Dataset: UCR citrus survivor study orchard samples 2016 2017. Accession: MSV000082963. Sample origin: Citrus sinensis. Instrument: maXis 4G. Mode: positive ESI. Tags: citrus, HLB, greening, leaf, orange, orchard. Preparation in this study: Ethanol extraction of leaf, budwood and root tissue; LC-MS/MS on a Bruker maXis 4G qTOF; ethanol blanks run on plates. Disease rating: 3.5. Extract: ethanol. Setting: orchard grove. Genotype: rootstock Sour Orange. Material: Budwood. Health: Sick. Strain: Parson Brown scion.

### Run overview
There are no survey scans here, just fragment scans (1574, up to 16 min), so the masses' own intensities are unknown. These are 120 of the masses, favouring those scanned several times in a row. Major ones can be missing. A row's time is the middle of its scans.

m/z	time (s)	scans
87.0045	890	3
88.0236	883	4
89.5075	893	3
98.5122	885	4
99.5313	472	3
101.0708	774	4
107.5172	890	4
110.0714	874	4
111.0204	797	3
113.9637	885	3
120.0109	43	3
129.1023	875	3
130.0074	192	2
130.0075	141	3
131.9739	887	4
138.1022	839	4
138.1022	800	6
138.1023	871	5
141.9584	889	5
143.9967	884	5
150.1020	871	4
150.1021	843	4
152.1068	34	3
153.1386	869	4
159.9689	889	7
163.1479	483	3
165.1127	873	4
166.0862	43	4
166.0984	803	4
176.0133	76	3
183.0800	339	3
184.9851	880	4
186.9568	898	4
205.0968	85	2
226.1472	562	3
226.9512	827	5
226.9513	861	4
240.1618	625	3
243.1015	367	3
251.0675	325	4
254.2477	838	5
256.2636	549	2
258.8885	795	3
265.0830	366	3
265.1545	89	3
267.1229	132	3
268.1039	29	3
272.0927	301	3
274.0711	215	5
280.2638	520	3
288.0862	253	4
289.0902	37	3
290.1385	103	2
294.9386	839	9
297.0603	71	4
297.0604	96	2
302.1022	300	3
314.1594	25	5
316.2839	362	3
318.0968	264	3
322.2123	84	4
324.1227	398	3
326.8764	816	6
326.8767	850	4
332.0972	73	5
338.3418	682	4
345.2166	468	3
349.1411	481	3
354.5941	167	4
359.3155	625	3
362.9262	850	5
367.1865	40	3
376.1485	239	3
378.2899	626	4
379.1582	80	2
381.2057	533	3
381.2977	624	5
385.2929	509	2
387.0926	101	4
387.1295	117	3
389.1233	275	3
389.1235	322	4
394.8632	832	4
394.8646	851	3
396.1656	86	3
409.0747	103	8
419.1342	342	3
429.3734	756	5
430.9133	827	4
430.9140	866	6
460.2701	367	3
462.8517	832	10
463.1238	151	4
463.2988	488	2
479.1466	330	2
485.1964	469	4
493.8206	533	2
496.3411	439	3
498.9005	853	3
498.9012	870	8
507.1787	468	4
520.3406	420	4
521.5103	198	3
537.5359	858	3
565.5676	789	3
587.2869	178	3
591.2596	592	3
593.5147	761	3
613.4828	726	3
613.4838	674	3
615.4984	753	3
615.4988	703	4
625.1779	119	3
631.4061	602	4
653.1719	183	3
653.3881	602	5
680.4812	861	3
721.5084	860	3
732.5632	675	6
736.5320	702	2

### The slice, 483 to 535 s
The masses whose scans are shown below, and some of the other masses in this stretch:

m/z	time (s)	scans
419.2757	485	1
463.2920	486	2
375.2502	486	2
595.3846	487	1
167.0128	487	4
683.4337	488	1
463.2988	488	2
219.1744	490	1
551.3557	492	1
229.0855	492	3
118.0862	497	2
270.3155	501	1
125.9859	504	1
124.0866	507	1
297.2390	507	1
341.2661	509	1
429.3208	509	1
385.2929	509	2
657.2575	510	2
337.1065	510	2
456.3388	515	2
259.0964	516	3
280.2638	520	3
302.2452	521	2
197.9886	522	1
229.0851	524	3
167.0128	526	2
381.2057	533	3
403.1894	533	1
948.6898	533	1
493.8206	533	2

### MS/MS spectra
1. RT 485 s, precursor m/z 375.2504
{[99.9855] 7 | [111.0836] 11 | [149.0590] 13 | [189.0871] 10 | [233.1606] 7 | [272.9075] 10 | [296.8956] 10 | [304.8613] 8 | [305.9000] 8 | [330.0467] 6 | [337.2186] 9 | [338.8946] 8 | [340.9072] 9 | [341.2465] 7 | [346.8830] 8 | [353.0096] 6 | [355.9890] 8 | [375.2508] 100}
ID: Ion formula probably C21H36NaO4+. This ion alone may not settle the call.

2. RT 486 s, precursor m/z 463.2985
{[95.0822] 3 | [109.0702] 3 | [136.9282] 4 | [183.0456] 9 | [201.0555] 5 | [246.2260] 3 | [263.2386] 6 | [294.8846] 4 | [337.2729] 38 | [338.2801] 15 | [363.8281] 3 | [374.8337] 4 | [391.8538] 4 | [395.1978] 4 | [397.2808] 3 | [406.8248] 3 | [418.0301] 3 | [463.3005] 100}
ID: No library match. Ranked ion formulas (unconfirmed): C26H43N2O3S+, score 0.10.

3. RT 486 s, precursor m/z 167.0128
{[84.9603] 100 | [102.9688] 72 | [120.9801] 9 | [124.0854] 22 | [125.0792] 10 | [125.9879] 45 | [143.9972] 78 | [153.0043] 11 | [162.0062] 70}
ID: Reads as inorganic or metal-containing ion.

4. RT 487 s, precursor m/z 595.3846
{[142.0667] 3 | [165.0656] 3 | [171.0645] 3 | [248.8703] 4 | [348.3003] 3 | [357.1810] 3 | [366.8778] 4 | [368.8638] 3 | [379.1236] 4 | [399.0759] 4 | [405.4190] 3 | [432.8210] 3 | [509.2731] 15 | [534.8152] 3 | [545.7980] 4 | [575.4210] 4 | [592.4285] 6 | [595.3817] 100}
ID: Ion formula probably C31H56NaO9+. This ion alone may not settle the call.

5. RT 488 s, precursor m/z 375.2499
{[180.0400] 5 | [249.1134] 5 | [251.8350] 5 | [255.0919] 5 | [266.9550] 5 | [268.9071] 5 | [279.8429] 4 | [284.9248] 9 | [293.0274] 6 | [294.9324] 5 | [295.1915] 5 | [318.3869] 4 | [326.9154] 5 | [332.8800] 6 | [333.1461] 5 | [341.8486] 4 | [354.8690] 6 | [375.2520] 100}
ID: Ion formula probably C21H36NaO4+. This ion alone may not settle the call.

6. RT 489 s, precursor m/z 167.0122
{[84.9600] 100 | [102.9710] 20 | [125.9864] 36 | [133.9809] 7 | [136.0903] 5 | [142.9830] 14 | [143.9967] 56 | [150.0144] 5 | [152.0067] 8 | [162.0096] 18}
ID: Reads as inorganic or metal-containing ion.

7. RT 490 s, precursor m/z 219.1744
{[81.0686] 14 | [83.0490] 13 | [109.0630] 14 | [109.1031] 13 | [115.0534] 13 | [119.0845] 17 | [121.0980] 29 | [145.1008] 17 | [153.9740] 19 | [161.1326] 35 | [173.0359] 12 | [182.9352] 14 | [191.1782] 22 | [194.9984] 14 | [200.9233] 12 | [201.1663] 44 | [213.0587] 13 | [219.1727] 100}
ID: Ion formula C15H23O+; adduct and structure open.

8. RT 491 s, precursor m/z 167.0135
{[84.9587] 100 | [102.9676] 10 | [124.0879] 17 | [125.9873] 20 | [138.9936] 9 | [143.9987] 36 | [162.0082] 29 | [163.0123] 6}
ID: Reads as inorganic or metal-containing ion.

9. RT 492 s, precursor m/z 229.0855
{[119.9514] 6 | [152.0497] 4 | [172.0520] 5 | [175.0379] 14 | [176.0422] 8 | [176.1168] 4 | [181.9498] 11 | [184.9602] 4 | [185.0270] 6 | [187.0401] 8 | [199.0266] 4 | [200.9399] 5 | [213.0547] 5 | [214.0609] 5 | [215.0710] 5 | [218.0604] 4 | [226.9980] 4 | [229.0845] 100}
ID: Ion formula C14H13O3+; adduct and structure open.

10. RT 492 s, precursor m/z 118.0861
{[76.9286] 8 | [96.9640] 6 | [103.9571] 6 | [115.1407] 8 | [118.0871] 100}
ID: Ion formula C5H12NO2+; adduct and structure open.

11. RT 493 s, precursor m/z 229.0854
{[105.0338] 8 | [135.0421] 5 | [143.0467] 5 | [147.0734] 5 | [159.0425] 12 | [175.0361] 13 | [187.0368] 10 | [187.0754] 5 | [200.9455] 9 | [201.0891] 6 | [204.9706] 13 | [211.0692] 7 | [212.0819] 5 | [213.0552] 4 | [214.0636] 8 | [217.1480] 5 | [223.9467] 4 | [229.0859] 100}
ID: Ion formula probably C14H13O3+.

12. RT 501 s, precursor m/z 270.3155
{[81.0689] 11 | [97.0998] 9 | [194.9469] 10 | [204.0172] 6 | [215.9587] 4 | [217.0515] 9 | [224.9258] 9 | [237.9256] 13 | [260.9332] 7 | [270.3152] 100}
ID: Ion formula probably C18H40N+.

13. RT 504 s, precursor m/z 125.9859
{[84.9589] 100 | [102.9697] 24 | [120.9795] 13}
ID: Reads as calcium adduct ion (CaC3H4NO2+).

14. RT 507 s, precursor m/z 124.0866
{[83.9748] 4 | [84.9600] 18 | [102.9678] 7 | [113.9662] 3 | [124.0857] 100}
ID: Ion formula probably C6H10N3+.

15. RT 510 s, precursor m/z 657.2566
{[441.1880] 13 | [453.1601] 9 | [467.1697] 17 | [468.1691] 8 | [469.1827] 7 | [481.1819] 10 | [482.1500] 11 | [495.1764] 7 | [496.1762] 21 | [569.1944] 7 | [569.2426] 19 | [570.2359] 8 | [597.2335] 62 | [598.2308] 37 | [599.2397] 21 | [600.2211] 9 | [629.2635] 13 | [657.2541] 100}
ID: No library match. No confident formula. Losses from the precursor: CO to 629.2635, C2H4O2 to 597.2335.

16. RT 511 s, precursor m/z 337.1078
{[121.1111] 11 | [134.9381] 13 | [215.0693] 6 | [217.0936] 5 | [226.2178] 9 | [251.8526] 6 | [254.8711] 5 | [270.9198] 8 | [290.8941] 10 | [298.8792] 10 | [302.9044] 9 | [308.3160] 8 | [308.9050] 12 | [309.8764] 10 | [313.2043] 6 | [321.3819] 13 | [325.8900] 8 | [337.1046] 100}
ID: Ion formula probably C18H18NaO5+. This scan alone may not settle the call.

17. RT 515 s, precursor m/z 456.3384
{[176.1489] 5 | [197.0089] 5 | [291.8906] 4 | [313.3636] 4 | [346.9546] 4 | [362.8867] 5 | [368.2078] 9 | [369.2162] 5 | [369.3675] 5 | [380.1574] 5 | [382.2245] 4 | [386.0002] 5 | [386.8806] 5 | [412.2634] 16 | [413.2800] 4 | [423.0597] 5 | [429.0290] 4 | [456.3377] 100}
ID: Ion formula probably C31H42N3+. This scan alone may not settle the call.

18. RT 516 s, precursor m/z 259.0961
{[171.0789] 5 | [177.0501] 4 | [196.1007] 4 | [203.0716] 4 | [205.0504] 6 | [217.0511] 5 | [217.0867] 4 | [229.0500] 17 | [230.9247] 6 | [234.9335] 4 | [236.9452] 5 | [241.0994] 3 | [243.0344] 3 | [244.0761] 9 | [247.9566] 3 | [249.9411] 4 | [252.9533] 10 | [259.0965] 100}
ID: Ion formula probably C15H15O4+.

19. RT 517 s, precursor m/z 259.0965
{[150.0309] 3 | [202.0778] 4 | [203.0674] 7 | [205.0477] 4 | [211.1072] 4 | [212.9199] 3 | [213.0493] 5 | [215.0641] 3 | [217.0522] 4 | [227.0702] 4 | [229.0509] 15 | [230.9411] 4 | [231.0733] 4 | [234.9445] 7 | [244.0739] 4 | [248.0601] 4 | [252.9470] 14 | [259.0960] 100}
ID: Ion formula C15H15O4+; adduct and structure open.

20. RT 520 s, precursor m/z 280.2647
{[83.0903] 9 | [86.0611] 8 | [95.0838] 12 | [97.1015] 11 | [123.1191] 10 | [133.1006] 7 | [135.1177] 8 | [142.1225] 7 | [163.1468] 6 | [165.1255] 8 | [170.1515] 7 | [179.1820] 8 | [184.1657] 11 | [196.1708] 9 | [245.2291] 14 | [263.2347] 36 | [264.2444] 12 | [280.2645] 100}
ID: Tentatively the lipid FA 18:2 amide (C18H33NO, [M+H]+).

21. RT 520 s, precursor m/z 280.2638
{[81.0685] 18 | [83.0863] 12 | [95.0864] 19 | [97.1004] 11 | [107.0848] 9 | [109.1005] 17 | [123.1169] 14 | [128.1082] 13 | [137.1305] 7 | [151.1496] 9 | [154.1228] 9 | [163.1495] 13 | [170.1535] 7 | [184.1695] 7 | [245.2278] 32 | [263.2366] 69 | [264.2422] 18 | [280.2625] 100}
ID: Probably FA 18:2 amide, C18H33NO, as [M+H]+.
Peak assignments: 280.2625 C18H34NO+ precursor; 263.2366 C18H31O+ (NH3 lost); 245.2278 C18H29+ (H2O + NH3 lost); 184.1695 C11H22NO+ (C7H12 lost); 170.1535 C10H20NO+; 154.1228 C9H16NO+; 128.1082 C7H14NO+; 123.1169 C9H15+; 109.1005 C8H13+; 107.0848 C8H11+; 97.1004 C7H13+; 95.0864 C7H11+; 83.0863 C6H11+; 81.0685 C6H9+

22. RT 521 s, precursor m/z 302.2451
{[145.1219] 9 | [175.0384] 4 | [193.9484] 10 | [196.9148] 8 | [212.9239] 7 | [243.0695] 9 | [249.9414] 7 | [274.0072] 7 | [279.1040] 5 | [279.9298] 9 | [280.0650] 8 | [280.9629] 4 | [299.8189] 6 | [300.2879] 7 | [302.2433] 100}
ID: Comes out with scan 21, and together they fit one molecule, C18H33NO, as [M+H]+ there and [M+Na]+ here. The ion is then C18H33NNaO+.

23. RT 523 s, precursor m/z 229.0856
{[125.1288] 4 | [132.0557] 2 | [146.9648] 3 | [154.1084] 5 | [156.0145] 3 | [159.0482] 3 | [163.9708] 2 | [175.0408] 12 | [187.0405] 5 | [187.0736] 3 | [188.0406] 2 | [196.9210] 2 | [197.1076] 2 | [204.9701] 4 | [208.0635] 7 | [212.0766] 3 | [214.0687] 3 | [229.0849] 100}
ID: Ion formula C14H13O3+; adduct and structure open. This scan alone may not settle the call.

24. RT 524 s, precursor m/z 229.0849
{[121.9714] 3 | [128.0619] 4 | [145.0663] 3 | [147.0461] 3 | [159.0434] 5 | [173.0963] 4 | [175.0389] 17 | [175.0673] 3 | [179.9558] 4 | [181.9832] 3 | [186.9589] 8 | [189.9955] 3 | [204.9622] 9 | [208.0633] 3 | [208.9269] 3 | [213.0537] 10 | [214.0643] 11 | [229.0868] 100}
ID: Ion formula probably C14H13O3+.

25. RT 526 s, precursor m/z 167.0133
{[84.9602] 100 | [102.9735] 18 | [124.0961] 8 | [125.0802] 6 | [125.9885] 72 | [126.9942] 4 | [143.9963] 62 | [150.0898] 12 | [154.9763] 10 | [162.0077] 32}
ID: Reads as inorganic or metal-containing ion.

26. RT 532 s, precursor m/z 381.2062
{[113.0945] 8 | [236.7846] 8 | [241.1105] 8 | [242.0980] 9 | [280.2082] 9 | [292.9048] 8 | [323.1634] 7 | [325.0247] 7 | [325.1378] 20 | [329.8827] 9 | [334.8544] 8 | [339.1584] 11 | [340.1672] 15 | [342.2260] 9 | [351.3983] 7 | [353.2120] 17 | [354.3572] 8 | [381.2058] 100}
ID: Ion formula C24H29O4+; adduct and structure open. This scan alone may not settle the call.

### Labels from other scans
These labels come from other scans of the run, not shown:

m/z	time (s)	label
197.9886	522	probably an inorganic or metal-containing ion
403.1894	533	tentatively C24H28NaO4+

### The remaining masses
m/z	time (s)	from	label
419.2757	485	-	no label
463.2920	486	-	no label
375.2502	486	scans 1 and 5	tentatively C21H36NaO4+
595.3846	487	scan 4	tentatively C31H56NaO9+
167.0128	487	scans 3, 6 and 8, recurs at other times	probably an inorganic or metal-containing ion (perhaps background, or a peak's tail)
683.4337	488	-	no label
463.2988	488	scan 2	no label
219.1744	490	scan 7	probably C15H23O+
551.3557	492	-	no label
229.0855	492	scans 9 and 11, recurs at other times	probably C14H13O3+ (perhaps background, or a peak's tail)
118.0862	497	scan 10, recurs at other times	probably C5H12NO2+ (perhaps background, or a peak's tail)
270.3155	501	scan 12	tentatively C18H40N+
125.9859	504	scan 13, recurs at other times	probably a calcium adduct ion (perhaps background, or a peak's tail)
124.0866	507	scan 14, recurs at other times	tentatively C6H10N3+ (perhaps background, or a peak's tail)
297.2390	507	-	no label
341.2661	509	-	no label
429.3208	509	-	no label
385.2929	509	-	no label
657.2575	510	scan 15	no label
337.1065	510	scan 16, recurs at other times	tentatively C18H18NaO5+ (perhaps background, or a peak's tail)
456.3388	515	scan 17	tentatively C31H42N3+
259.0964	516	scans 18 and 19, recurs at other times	tentatively C15H15O4+ (perhaps background, or a peak's tail)
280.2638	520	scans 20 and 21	likely FA 18:2 amide, C18H33NO [M+H]+
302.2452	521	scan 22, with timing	probably [M+Na]+ of the molecule that gives 280.2638 (likely FA 18:2 amide)
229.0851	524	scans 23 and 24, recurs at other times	probably C14H13O3+ (perhaps background, or a peak's tail)
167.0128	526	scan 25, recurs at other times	probably an inorganic or metal-containing ion (perhaps background, or a peak's tail)
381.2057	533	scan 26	probably C24H29O4+
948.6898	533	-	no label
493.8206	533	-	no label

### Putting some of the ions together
- At 520 s, 2 masses probably come from one molecule, likely FA 18:2 amide (C18H33NO): 280.2638 [M+H]+ and 302.2452 [M+Na]+.